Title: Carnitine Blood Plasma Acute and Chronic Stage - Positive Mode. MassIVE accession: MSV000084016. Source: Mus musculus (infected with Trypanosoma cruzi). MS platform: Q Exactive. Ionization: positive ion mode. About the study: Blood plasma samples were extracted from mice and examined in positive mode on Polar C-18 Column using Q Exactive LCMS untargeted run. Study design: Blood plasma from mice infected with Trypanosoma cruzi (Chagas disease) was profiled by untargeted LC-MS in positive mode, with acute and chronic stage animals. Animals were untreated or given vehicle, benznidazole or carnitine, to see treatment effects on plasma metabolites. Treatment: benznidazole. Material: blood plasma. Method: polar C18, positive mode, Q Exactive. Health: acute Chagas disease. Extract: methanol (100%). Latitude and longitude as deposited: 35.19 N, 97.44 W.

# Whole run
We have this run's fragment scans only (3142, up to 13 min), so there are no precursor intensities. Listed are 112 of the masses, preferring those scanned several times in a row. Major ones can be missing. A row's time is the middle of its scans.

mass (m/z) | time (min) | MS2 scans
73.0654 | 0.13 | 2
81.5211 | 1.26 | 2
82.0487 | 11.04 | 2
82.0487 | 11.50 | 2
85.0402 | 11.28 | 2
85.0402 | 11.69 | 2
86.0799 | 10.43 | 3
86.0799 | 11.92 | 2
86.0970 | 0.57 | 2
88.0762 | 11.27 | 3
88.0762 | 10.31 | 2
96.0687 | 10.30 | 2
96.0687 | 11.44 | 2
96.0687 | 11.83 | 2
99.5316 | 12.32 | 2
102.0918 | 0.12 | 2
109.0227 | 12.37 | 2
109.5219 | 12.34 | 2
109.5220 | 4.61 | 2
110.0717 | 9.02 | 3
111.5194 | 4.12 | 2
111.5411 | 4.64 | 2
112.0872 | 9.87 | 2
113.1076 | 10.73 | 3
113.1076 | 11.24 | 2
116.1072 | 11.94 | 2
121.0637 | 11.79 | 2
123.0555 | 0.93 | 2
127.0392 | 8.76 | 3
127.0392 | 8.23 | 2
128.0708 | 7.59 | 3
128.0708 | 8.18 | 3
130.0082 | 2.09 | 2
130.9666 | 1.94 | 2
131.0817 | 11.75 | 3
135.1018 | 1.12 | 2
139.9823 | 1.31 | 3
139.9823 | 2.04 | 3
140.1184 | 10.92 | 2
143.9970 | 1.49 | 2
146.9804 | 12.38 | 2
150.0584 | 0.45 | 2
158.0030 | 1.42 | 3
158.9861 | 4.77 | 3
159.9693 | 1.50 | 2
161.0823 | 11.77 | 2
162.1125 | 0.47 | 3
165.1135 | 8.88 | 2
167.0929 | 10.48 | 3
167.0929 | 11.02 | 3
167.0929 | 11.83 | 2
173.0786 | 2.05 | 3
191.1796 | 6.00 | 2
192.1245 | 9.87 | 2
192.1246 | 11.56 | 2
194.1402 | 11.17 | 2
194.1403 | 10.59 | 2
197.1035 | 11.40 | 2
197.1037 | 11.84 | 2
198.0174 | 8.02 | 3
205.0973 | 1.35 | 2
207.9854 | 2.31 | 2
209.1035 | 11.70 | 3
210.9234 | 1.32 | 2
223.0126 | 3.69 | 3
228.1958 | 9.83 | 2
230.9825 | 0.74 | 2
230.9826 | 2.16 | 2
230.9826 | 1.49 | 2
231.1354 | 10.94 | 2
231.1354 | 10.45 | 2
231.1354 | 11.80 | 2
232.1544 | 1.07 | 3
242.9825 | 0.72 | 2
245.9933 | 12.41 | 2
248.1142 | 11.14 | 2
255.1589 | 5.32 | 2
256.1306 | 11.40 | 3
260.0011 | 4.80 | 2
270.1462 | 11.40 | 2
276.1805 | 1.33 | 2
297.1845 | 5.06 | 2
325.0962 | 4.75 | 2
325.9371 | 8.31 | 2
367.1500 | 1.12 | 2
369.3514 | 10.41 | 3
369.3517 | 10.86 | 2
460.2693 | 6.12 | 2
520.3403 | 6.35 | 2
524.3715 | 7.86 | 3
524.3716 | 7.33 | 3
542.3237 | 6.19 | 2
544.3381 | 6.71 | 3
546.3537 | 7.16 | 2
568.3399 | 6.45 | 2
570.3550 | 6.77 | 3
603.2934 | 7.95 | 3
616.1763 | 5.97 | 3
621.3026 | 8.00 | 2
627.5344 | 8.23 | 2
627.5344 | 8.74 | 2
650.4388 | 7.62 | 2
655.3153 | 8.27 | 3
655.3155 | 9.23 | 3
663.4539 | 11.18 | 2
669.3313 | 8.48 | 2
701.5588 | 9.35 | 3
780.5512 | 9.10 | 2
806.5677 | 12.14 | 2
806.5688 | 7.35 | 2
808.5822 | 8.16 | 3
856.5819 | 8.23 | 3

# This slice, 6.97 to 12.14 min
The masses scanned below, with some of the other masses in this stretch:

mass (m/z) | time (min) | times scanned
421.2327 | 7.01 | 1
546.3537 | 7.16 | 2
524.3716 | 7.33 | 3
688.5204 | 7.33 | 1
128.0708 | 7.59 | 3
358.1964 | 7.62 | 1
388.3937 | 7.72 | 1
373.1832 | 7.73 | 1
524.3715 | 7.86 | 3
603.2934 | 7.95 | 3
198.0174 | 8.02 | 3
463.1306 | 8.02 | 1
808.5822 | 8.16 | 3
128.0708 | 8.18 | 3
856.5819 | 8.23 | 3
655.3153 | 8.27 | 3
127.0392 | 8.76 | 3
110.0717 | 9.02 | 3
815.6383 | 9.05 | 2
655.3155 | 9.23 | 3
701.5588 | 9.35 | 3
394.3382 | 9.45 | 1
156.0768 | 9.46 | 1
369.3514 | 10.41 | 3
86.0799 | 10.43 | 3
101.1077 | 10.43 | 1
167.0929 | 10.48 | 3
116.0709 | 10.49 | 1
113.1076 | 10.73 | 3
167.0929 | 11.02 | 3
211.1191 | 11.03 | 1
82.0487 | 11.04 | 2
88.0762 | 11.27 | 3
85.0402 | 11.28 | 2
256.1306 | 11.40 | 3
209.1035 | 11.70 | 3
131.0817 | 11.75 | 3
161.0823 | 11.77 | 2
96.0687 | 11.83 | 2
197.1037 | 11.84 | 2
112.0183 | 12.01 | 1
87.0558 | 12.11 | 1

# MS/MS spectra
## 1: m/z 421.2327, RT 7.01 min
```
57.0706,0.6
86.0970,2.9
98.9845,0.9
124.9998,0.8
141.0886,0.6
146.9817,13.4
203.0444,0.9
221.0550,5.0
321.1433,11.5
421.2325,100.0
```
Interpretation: Tri(butoxyethyl)phosphate, C18H39O7P, [M+Na]+, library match (level 2). SMILES CCCCOCCOP(=O)(OCCOCCCC)OCCOCCCC. Compound class: Organic phosphoric acids and derivatives.
Annotated peaks:
421.2325 C18H39NaO7P+ (precursor)
321.1433 C12H27NaO6P+
221.0550 C6H15NaO5P+
203.0444 C6H13NaO4P+
146.9817 C2H5NaO4P+
141.0886 C6H14NaO2+

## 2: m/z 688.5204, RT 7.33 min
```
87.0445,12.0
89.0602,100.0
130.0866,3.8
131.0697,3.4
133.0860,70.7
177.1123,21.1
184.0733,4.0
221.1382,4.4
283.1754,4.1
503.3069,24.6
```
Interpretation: Likely formula C34H70O12 ([M+NH4]+, ion C34H74NO12+). (p = 0.89). Likely class: Organooxygen compounds.
Annotated peaks:
503.3069 C22H47O12+
283.1754 C12H27O7+
221.1382 C10H21O5+
177.1123 C8H17O4+
133.0860 C6H13O3+
89.0602 C4H9O2+
87.0445 C4H7O2+
Chance of each structure for C34H70O12 [M+NH4]+:
CCCCCCCCCCCCOCCOCCOCCOCCOCCOCCOCCOCCOCCOCCOCCO: 36%
CCCCCCCCCCC(C)OCCOCCOCCOCCOCCOCCOCCOCCOCCOCCOCCO (in silico): 4%
other: 60%

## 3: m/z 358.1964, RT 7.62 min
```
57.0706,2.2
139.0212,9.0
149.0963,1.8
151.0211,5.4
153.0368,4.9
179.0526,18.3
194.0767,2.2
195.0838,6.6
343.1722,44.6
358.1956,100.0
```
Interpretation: Candidate ion formulas, none certain: C20H28N3OS+, score 0.11.

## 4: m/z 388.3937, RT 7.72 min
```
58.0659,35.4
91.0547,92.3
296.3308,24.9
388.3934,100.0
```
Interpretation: Composition C27H50N+; not identified further. (p = 1.00).
Annotated peaks:
388.3934 C27H50N+ (precursor)
296.3308 C20H42N+ loss of C7H8
91.0547 C7H7+
58.0659 C3H8N+

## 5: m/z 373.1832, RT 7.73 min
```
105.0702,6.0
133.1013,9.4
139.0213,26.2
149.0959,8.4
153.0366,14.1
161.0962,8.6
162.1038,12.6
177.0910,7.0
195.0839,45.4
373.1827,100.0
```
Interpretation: Candidate ion formulas, none certain: C22H29O3S+, score 0.87. Assuming C22H29O3S+: peaks explained: 195.0839 C11H15OS+, 177.0910 C11H13O2+, 161.0962 C11H13O+, 153.0366 C8H9OS+, 149.0959 C10H13O+, 139.0213 C7H7OS+, 133.1013 C10H13+, 105.0702 C8H9+.

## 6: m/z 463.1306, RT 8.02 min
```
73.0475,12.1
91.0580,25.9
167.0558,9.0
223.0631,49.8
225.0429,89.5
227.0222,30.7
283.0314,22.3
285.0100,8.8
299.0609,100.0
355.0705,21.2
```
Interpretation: Likely siloxane background ion. (p = 0.92)

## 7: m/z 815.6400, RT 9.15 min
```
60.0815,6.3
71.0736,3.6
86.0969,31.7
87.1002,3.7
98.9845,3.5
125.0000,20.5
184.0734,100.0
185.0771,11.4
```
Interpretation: Fragments with one fitting formula: 86.0969 C5H12N+, 60.0815 C3H10N+.

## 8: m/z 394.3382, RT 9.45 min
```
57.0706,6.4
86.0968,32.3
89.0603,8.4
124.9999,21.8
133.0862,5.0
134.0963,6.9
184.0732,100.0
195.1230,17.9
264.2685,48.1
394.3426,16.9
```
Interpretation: Fragments with one fitting formula: 134.0963 C9H12N+, 89.0603 C4H9O2+, 86.0968 C5H12N+, 57.0706 C4H9+.

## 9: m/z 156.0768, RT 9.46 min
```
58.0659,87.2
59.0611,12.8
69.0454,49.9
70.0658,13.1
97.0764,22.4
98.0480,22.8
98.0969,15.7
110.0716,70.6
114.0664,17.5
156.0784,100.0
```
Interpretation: Likely formula C6H9N3O2 ([M+H]+, ion C6H10N3O2+). (p = 0.80).
Annotated peaks:
156.0784 C6H10N3O2+ (precursor)
114.0664 C4H8N3O+ loss of C2H2O
110.0716 C5H8N3+ loss of CH2O2
97.0764 C5H9N2+ loss of CHNO2
70.0658 C4H8N+ loss of C2H2N2O2
69.0454 C3H5N2+ loss of C3H5NO2
59.0611 C2H7N2+ loss of C4H3NO2
58.0659 C3H8N+ loss of C3H2N2O2
Chance of each structure for C6H9N3O2 [M+H]+:
histidine, NC(Cc1c[nH]cn1)C(=O)O: 42%
other: 58%

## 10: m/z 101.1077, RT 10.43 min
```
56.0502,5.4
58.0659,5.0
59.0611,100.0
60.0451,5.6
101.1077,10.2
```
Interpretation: Likely formula C5H12N2 ([M+H]+, ion C5H13N2+). (p = 0.94).
Annotated peaks:
101.1077 C5H13N2+ (precursor)
59.0611 C2H7N2+ loss of C3H6
58.0659 C3H8N+ loss of C2H5N
56.0502 C3H6N+ loss of C2H7N

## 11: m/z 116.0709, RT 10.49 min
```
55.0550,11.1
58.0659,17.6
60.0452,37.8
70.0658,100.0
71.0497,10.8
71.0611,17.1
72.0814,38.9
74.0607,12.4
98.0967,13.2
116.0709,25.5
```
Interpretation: Composition C5H10NO2+; not identified further. (p = 1.00).
Annotated peaks:
116.0709 C5H10NO2+ (precursor)
74.0607 C3H8NO+ loss of C2H2O
72.0814 C4H10N+ loss of CO2
71.0497 C4H7O+ loss of CH3NO
70.0658 C4H8N+ loss of CH2O2
60.0452 C2H6NO+ loss of C3H4O
58.0659 C3H8N+ loss of C2H2O2
55.0550 C4H7+ loss of CH3NO2

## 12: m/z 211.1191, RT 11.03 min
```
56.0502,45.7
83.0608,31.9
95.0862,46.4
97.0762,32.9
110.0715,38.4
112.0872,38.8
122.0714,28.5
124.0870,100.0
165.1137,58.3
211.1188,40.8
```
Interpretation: Ion formula probably C9H15N4O2+. Another ion of the same compound would help confirm this. (p = 0.62).
Annotated peaks:
211.1188 C9H15N4O2+ (precursor)
165.1137 C8H13N4+ loss of CH2O2
124.0870 C6H10N3+ loss of C3H5NO2
122.0714 C6H8N3+ loss of C3H7NO2
112.0872 C5H10N3+ loss of C4H5NO2
110.0715 C5H8N3+
97.0762 C5H9N2+
95.0862 C7H11+
83.0608 C4H7N2+
56.0502 C3H6N+

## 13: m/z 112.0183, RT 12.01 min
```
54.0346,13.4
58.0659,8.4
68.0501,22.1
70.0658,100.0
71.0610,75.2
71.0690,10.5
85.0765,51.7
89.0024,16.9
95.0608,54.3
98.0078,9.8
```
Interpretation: Unknown.

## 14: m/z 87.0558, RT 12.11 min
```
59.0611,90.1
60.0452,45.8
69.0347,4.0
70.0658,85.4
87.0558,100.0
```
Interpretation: Likely formula C3H6N2O ([M+H]+, ion C3H7N2O+). (p = 0.95). Likely class: Carboxylic acids and derivatives.
Annotated peaks:
87.0558 C3H7N2O+ (precursor)
60.0452 C2H6NO+ loss of HCN
59.0611 C2H7N2+ loss of CO
Chance of each structure for C3H6N2O [M+H]+:
N-methanimidoyl-N-methylformamide, CN(C=N)C=O: 36%
3-aminoazetidin-2-one, NC1CNC1=O: 7%
N-(methyliminomethyl)formamide, CN=CNC=O: 5%
other: 52%

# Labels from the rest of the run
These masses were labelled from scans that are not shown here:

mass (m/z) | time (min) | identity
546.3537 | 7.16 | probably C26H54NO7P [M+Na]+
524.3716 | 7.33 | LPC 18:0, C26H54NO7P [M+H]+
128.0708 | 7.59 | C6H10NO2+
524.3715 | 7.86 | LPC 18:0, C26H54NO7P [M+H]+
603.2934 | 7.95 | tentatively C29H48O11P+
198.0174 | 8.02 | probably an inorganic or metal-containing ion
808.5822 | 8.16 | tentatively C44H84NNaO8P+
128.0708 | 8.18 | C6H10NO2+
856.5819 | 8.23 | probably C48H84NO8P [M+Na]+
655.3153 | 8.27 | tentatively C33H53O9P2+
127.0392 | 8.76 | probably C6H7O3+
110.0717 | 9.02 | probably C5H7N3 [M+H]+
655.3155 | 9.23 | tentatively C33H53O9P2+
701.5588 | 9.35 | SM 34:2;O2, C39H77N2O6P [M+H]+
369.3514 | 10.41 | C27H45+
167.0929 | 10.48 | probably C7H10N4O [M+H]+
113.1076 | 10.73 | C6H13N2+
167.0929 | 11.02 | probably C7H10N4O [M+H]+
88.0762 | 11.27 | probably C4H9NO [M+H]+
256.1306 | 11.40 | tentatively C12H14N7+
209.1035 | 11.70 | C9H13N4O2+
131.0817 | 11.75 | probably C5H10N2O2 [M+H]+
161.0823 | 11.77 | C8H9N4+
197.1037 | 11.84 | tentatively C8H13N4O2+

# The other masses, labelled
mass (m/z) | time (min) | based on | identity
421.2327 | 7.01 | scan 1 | putatively Tri(butoxyethyl)phosphate, C18H39O7P [M+Na]+, usually a lab contaminant
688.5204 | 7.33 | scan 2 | probably C34H70O12 [M+NH4]+
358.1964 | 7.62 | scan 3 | unknown
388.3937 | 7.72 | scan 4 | C27H50N+
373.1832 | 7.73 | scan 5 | unknown
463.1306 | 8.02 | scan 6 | probably a siloxane background ion
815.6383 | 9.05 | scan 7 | unknown
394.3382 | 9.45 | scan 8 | unknown
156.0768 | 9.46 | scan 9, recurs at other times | probably C6H9N3O2 [M+H]+ (perhaps background, or a peak's tail)
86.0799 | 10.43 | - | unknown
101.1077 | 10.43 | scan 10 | probably C5H12N2 [M+H]+
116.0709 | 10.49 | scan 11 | C5H10NO2+
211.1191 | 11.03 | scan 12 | tentatively C9H15N4O2+
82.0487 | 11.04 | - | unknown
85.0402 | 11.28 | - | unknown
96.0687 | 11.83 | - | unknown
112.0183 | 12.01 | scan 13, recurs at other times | unknown (perhaps background, or a peak's tail)
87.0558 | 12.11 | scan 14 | probably C3H6N2O [M+H]+